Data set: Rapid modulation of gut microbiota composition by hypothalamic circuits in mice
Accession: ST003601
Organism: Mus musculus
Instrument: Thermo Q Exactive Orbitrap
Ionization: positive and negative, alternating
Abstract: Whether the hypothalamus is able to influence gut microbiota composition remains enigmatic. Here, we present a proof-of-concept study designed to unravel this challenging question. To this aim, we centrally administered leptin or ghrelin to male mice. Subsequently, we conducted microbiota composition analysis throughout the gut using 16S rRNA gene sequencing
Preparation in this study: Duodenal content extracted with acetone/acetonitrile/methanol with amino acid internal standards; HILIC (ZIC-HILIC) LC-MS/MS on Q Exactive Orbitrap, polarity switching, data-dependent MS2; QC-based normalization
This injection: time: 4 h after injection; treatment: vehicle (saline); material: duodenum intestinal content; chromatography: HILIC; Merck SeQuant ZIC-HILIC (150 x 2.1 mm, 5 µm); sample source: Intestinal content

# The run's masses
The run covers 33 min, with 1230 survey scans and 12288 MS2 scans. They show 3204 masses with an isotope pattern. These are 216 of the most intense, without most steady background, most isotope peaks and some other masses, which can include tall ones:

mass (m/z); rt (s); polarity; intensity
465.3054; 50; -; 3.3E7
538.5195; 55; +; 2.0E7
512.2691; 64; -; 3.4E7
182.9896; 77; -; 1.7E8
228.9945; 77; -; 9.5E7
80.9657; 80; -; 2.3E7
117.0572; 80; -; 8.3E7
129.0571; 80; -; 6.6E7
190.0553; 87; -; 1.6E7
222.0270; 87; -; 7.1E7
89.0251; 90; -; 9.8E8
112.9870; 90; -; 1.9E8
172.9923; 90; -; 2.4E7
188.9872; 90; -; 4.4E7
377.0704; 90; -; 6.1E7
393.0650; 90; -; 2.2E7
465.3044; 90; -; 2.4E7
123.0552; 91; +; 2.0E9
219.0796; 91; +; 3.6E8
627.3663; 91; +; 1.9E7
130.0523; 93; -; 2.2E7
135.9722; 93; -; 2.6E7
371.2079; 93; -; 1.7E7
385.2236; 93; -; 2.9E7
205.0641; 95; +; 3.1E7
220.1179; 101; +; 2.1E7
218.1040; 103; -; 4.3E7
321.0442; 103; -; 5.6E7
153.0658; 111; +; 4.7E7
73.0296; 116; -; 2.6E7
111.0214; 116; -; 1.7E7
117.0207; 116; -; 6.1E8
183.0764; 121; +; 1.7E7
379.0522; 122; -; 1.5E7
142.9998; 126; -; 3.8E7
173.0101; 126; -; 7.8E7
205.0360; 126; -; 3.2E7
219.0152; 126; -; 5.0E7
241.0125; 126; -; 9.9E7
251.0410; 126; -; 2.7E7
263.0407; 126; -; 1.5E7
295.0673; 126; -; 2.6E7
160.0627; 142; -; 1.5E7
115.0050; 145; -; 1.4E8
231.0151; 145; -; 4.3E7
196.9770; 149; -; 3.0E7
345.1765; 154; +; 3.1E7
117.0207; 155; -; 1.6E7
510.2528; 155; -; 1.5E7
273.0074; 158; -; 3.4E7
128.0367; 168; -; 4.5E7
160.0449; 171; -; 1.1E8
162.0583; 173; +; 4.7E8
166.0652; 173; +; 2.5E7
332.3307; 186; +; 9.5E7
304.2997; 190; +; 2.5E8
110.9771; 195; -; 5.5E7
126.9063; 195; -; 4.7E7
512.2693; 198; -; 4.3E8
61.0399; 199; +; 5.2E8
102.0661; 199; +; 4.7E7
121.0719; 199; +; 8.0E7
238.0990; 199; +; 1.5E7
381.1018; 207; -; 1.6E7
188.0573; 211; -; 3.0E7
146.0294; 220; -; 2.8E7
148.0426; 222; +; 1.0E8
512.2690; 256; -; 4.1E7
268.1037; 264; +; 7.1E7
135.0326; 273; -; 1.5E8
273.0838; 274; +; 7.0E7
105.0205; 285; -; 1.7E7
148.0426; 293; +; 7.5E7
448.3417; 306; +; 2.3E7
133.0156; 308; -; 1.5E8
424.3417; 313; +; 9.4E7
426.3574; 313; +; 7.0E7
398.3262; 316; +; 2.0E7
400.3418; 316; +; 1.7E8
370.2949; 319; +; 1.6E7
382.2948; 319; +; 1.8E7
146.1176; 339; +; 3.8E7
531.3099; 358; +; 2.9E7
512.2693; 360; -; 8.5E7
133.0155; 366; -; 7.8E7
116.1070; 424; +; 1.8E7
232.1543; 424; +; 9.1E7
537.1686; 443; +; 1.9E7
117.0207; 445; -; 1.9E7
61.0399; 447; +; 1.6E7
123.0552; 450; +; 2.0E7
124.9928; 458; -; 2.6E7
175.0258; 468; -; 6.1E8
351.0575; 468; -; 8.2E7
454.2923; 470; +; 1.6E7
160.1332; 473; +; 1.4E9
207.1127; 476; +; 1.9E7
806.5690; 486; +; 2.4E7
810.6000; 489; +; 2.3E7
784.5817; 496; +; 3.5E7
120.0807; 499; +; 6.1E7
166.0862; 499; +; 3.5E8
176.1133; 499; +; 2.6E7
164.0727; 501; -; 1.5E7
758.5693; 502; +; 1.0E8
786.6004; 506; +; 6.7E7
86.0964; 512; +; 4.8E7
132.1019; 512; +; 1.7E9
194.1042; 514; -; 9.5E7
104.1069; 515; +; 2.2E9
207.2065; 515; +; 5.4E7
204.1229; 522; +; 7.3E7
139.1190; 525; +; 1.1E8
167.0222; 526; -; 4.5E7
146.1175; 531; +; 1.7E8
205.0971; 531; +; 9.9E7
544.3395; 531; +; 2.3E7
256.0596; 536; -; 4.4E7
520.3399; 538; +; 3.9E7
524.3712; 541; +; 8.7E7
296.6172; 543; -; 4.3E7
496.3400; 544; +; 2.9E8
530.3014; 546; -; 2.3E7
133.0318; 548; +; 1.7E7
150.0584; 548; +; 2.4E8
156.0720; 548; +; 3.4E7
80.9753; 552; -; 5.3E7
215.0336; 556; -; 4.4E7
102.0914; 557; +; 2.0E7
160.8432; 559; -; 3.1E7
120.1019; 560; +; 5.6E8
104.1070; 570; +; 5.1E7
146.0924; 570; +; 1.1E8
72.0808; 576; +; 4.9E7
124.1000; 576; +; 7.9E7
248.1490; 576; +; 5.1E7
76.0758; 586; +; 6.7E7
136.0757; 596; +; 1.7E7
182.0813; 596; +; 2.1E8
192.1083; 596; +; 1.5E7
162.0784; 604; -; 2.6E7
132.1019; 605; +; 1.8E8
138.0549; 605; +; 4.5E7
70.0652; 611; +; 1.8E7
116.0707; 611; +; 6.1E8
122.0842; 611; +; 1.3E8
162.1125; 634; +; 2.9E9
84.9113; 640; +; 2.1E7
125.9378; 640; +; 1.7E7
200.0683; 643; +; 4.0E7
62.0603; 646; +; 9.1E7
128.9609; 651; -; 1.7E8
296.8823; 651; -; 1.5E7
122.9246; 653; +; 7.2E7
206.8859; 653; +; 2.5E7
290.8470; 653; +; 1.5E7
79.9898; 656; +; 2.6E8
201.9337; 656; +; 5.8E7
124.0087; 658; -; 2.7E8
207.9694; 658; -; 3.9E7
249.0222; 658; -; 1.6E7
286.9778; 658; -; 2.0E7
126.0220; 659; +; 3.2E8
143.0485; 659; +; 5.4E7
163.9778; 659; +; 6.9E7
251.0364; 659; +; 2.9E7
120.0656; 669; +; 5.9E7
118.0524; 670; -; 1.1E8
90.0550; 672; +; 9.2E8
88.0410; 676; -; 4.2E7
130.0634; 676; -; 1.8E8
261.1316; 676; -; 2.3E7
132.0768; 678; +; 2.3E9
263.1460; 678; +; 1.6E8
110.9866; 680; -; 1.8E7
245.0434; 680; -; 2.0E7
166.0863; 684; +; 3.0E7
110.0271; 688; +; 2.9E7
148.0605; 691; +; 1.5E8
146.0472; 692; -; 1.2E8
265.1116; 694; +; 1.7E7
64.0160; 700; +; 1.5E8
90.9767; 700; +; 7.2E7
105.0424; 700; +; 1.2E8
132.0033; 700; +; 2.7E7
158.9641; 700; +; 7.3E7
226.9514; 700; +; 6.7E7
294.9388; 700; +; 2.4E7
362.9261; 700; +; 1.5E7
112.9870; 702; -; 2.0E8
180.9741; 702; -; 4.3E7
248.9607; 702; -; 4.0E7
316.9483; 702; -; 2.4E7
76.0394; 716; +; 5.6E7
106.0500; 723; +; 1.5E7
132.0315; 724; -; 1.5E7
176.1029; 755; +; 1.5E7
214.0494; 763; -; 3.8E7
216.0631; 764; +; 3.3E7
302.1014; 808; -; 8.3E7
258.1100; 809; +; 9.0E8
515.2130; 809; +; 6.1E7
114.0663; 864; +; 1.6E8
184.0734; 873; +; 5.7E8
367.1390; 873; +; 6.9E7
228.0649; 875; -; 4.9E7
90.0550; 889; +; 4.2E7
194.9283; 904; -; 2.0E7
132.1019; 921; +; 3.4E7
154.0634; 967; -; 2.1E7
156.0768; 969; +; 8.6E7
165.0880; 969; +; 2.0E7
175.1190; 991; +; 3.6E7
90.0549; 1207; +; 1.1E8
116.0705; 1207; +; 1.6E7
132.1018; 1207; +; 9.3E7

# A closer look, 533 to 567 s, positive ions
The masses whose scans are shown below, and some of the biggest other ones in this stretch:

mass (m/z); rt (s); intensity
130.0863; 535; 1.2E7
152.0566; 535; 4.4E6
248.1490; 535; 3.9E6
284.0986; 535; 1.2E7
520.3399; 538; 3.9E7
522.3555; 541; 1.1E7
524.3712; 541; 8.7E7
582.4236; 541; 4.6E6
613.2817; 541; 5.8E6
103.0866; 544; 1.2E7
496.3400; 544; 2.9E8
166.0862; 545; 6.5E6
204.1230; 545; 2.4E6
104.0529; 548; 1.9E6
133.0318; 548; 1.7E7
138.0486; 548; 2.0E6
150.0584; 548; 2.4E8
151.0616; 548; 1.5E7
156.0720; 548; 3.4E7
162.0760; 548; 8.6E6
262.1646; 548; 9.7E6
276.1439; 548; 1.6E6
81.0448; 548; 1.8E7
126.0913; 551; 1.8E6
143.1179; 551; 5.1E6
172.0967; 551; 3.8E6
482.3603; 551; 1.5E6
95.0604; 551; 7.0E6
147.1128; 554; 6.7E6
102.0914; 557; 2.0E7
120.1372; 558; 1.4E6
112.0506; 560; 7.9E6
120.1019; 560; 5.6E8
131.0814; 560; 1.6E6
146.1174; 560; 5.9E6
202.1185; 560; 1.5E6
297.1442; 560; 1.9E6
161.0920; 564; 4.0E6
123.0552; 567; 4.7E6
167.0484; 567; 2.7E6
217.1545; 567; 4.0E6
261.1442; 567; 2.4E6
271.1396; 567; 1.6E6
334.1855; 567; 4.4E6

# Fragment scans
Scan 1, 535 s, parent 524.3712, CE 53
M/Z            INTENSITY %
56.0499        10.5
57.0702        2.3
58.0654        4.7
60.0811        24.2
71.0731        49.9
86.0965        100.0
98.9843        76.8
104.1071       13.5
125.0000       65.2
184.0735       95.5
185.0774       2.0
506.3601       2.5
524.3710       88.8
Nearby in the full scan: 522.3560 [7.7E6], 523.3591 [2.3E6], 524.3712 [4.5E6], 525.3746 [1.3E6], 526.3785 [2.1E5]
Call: lysophosphatidylcholine; LPC 18:0; C26H54NO7P; [M+H]+.
Fragment ions:
  524.3710: C26H55NO7P+ precursor
  184.0735: C5H15NO4P+
  125.0000: C2H6O4P+
  104.1071: C5H14NO+
  98.9843: H4O4P+
  86.0965: C5H12N+
  60.0811: C3H10N+
  58.0654: C3H8N+
  56.0499: C3H6N+

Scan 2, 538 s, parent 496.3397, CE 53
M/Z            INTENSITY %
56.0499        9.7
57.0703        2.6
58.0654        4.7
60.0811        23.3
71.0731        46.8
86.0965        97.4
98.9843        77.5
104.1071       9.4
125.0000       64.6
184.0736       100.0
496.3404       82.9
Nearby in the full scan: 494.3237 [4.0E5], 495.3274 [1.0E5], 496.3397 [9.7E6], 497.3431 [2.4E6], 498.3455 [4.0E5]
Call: Level 3: LPC 16:0 | C24H50NO7P | [M+H]+.
Fragment ions:
  496.3404: C24H51NO7P+ precursor
  184.0736: C5H15NO4P+
  125.0000: C2H6O4P+
  104.1071: C5H14NO+
  98.9843: H4O4P+
  86.0965: C5H12N+
  60.0811: C3H10N+
  58.0654: C3H8N+
  56.0499: C3H6N+

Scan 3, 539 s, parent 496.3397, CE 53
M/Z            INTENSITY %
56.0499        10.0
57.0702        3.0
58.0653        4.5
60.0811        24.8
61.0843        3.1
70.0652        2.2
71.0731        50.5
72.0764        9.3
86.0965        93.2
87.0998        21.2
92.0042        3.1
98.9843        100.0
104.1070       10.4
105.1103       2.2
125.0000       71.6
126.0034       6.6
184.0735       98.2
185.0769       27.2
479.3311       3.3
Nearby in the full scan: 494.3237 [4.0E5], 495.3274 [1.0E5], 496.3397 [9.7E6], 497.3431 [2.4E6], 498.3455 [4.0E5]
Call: [M+H]+ of LPC 16:0, C24H50NO7P (rule-based lipid annotation).
Fragment ions:
  184.0735: C5H15NO4P+
  125.0000: C2H6O4P+
  104.1070: C5H14NO+
  98.9843: H4O4P+
  86.0965: C5H12N+
  60.0811: C3H10N+
  58.0653: C3H8N+
  56.0499: C3H6N+

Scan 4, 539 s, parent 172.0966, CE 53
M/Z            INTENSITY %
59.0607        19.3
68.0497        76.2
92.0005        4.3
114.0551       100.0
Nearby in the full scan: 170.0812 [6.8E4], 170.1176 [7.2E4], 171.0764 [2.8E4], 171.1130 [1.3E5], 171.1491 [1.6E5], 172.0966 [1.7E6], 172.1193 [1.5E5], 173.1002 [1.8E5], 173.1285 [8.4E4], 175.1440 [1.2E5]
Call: Ion C8H14NO3+, likely [M+H]+ of C8H13NO3; structure open. Estimated probability 0.95.
Fragment ions:
  114.0551: C5H8NO2+ (C3H6O lost)
  68.0497: C4H6N+
Chance of each structure for C8H13NO3 [M+H]+:
  CC(=O)CC1CCC(C(=O)O)N1 (in silico) (0.19)
  none of these (0.81)

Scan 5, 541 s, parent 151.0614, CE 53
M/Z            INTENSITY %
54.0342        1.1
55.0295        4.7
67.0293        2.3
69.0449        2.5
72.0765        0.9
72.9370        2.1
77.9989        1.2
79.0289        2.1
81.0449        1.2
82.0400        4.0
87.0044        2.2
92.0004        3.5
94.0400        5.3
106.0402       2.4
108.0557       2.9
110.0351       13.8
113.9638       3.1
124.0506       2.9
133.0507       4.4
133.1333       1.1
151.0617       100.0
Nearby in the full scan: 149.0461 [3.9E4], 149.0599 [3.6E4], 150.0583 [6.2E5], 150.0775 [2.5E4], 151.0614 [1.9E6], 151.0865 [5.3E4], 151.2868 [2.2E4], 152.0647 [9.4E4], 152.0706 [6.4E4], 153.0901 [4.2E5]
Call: Composition C6H7N4O+; not identified further. Estimated probability 1.00. Class: Imidazopyrimidines.
Fragment ions:
  151.0617: C6H7N4O+ precursor
  133.0507: C6H5N4+ (H2O lost)
  124.0506: C5H6N3O+ (HCN lost)
  110.0351: C4H4N3O+ (C2H3N lost)
  108.0557: C5H6N3+ (HNCO lost)
  106.0402: C5H4N3+ (CH3NO lost)
  94.0400: C4H4N3+ (C2H3NO lost)
  92.0004: C4N2O+•
  82.0400: C3H4N3+ (C3H3NO lost)
  81.0449: C4H5N2+ (C2H2N2O lost)
  79.0289: C4H3N2+ (C2H4N2O lost)
  69.0449: C3H5N2+ (C3H2N2O lost)
  67.0293: C3H3N2+ (C3H4N2O lost)
  55.0295: C2H3N2+ (C4H4N2O lost)
  54.0342: C3H4N+ (C3H3N3O lost)

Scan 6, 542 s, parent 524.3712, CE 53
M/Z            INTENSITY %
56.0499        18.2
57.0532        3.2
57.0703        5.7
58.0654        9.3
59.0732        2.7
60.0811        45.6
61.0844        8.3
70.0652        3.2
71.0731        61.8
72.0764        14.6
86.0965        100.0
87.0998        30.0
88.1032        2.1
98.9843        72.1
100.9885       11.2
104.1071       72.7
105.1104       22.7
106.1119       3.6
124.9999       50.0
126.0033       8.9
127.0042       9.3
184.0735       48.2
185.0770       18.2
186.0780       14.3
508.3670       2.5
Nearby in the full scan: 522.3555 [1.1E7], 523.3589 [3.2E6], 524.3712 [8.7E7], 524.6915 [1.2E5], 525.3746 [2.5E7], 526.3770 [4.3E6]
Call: [M+H]+ of LPC 18:0, C26H54NO7P (rule-based lipid annotation).
Fragment ions:
  184.0735: C5H15NO4P+
  124.9999: C2H6O4P+
  104.1071: C5H14NO+
  98.9843: H4O4P+
  86.0965: C5H12N+
  60.0811: C3H10N+
  58.0654: C3H8N+
  57.0703: C4H9+
  56.0499: C3H6N+

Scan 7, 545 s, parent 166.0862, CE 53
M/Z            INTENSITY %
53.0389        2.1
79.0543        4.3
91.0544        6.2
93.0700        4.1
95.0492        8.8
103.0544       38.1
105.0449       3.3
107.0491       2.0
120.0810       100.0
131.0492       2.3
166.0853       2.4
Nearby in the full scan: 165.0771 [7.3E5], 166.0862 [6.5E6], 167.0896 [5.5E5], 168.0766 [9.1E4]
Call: Phenylalanine, C9H11NO2, [M+H]+, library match (level 2). SMILES NC(Cc1ccccc1)C(=O)O.
Fragment ions:
  166.0853: C9H12NO2+ precursor
  120.0810: C8H10N+ phenylalanine immonium
  107.0491: C7H7O+ (C2H5NO lost)
  103.0544: C8H7+ (CH5NO2 lost)
  95.0492: C6H7O+ (C3H5NO lost)
  93.0700: C7H9+ (C2H3NO2 lost)
  91.0544: C7H7+ benzyl/tropylium
  79.0543: C6H7+ (C3H5NO2 lost)
  53.0389: C4H5+

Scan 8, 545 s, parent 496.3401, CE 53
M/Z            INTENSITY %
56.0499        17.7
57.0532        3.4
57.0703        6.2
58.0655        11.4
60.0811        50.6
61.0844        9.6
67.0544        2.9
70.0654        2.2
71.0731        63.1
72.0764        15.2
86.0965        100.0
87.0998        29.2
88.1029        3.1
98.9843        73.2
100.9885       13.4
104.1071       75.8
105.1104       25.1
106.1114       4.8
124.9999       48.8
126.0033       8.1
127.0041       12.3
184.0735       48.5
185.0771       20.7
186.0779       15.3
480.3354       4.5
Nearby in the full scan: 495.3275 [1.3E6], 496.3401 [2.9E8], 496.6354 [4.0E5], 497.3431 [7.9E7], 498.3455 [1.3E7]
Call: Lipid: LPC 16:0 (C24H50NO7P, [M+H]+).
Fragment ions:
  184.0735: C5H15NO4P+
  124.9999: C2H6O4P+
  104.1071: C5H14NO+
  98.9843: H4O4P+
  86.0965: C5H12N+
  60.0811: C3H10N+
  58.0655: C3H8N+
  57.0703: C4H9+
  56.0499: C3H6N+

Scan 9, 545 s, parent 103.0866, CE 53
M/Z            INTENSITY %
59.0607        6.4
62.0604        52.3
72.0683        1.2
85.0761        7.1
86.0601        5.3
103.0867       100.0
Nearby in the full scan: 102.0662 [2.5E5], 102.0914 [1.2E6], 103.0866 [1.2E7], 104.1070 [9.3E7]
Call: Composition C4H11N2O+; not identified further. Estimated probability 1.00. Class: Organonitrogen compounds.
Fragment ions:
  103.0867: C4H11N2O+ precursor
  86.0601: C4H8NO+ (NH3 lost)
  85.0761: C4H9N2+ (H2O lost)
  62.0604: C2H8NO+ (C2H3N lost)
  59.0607: C2H7N2+ (C2H4O lost)

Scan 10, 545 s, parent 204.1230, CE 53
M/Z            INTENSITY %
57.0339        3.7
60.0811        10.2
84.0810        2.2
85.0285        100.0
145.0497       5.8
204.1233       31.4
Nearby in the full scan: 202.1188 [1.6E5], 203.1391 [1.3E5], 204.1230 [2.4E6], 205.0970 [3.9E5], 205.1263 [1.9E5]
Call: [M+H]+ of Acetylcarnitine (C9H17NO4); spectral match. CC(=O)OC(CC(=O)[O-])C[N+](C)(C)C Lipid shorthand: CAR 2:0. (Fatty Acyls).
Fragment ions:
  204.1233: C9H18NO4+ precursor
  145.0497: C6H9O4+ (C3H9N lost)
  85.0285: C4H5O2+ acylcarnitine marker
  84.0810: C5H10N+
  60.0811: C3H10N+ protonated trimethylamine
  57.0339: C3H5O+

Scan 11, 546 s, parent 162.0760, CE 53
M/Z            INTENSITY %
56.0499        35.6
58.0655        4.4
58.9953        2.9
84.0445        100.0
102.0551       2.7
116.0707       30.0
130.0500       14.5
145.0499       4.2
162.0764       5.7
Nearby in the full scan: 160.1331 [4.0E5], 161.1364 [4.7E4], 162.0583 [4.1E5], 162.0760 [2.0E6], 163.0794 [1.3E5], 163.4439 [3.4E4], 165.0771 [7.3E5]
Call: Level 2: Glutamic acid gamma methyl ester | C6H11NO4 | [M+H]+ | COC(=O)CCC(N)C(=O)O.
Fragment ions:
  162.0764: C6H12NO4+ precursor
  145.0499: C6H9O4+ (NH3 lost)
  130.0500: C5H8NO3+ (CH4O lost)
  116.0707: C5H10NO2+ (CH2O2 lost)
  102.0551: C4H8NO2+ (C2H4O2 lost)
  84.0445: C4H6NO+ (C2H6O3 lost)
  56.0499: C3H6N+

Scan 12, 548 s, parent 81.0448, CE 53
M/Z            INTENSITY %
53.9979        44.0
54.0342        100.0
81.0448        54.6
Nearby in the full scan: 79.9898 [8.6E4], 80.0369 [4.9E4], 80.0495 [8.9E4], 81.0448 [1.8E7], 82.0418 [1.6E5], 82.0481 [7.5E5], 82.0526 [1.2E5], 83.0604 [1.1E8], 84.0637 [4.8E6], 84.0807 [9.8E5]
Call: Ion C4H5N2+, likely [M+H]+ of C4H4N2; structure open. Estimated probability 0.90.
Fragment ions:
  81.0448: C4H5N2+ precursor
  54.0342: C3H4N+ (HCN lost)

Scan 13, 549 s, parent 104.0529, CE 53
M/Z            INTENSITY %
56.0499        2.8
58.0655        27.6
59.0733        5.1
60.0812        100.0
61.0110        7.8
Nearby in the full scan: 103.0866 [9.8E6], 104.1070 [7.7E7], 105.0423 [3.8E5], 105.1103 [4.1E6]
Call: Tentative composition C4H10NS+. Possibly formed in the source. Estimated probability 0.87. The spectrum may be mixed.
Fragment ions:
  61.0110: C2H5S+ (C2H5N lost)
  60.0812: C3H10N+ (CS lost)
  58.0655: C3H8N+ (CH2S lost)

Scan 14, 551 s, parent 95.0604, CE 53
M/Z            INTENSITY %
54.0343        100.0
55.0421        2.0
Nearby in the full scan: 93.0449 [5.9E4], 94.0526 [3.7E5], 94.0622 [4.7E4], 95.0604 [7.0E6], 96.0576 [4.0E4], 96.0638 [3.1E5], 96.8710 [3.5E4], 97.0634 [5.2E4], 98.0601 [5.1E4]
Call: Composition C5H7N2+; not identified further. Estimated probability 1.00.
Fragment ions:
  54.0343: C3H4N+ (C2H3N lost)

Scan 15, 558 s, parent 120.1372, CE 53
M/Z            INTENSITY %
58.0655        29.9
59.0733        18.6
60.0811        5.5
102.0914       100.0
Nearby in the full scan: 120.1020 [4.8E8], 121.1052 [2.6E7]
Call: Small ions: 60.0811 C3H10N+. Formula: undetermined. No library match. The spectrum may be mixed.

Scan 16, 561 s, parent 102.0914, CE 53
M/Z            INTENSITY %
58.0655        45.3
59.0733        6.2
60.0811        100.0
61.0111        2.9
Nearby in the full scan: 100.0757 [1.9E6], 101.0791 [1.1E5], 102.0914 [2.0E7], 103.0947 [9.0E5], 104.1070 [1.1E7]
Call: Composition C5H12NO+; not identified further. Estimated probability 1.00.
Fragment ions:
  60.0811: C3H10N+ (C2H2O lost)
  58.0655: C3H8N+ (C2H4O lost)
Chance of each structure for C5H12NO [M]+:
  acetyl(trimethyl)azanium, CC(=O)[N+](C)(C)C (0.36)
  Glycine betaine aldehyde, C[N+](C)(C)CC=O (0.06)
  none of these (0.58)

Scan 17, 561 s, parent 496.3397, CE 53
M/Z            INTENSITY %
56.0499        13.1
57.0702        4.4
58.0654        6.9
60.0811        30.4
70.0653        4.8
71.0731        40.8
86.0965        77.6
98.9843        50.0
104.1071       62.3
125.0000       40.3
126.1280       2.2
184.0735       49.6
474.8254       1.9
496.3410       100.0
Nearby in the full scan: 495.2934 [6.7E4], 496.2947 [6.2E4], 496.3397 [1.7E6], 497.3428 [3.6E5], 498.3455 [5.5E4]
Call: LPC 16:0, C24H50NO7P, [M+H]+; lysophosphatidylcholine by its class-specific fragments.
Fragment ions:
  496.3410: C24H51NO7P+ precursor
  184.0735: C5H15NO4P+
  125.0000: C2H6O4P+
  104.1071: C5H14NO+
  98.9843: H4O4P+
  86.0965: C5H12N+
  70.0653: C4H8N+
  60.0811: C3H10N+
  58.0654: C3H8N+
  57.0702: C4H9+
  56.0499: C3H6N+

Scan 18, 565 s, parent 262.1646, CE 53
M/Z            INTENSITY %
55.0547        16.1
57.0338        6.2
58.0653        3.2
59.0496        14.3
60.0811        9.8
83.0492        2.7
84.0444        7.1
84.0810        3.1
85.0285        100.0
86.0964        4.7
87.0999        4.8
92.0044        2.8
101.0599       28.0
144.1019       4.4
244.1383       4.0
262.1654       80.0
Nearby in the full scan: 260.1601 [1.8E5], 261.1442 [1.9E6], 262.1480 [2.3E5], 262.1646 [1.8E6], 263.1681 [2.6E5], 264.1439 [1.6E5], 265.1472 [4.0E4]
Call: Level 3: CAR 5:0;O | C12H23NO5 | [M+H]+.
Fragment ions:
  262.1654: C12H24NO5+ precursor
  144.1019: C7H14NO2+
  101.0599: C5H9O2+
  86.0964: C5H12N+
  85.0285: C4H5O2+
  84.0444: C4H6NO+
  60.0811: C3H10N+
  59.0496: C3H7O+
  57.0338: C3H5O+
  55.0547: C4H7+

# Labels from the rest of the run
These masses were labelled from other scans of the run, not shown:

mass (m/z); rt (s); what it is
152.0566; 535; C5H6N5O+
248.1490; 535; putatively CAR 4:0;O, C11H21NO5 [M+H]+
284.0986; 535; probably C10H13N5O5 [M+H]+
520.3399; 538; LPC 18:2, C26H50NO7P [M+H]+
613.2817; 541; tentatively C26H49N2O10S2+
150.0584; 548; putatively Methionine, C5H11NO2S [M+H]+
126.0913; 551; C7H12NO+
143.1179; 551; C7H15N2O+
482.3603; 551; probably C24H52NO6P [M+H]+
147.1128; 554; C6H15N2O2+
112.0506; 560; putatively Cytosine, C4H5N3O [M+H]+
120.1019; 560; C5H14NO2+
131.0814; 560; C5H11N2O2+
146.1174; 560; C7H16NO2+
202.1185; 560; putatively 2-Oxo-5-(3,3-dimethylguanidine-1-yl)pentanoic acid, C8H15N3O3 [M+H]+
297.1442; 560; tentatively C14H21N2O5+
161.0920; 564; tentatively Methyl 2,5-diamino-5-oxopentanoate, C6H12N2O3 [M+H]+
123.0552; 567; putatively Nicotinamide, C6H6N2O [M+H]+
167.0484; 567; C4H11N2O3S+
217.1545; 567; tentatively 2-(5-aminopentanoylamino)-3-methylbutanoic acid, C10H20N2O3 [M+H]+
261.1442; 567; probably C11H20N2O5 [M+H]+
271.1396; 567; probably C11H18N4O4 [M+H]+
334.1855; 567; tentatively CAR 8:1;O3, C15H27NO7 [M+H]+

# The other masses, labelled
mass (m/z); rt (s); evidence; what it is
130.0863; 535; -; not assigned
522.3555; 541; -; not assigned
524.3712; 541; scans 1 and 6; LPC 18:0, C26H54NO7P [M+H]+
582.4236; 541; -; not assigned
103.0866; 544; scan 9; C4H11N2O+
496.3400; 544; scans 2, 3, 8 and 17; LPC 16:0, C24H50NO7P [M+H]+
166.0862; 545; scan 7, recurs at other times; putatively Phenylalanine, C9H11NO2 [M+H]+ (perhaps background, or a peak's tail)
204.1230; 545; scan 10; putatively Acetylcarnitine, C9H17NO4 [M+H]+
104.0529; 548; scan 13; tentatively C4H10NS+ (the spectrum may be mixed)
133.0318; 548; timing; probably [M+H-NH3]+ of the molecule that gives 150.0584 (putatively Methionine)
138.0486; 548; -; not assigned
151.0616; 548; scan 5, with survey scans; probably an isotope peak of 150.0584, and not the ion that its scan alone suggests
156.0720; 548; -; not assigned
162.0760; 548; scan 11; putatively Glutamic acid gamma methyl ester, C6H11NO4 [M+H]+
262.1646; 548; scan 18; CAR 5:0;O, C12H23NO5 [M+H]+
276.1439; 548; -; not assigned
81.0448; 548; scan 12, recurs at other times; probably C4H4N2 [M+H]+ (perhaps background, or a peak's tail)
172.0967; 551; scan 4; probably C8H13NO3 [M+H]+
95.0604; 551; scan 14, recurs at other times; C5H7N2+ (perhaps background, or a peak's tail)
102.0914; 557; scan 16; C5H12NO+
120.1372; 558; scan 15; not assigned

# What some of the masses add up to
- At 548 s, 2 masses probably come from one molecule, putatively Methionine (C5H11NO2S): 150.0584 [M+H]+ and 133.0318 [M+H-NH3]+.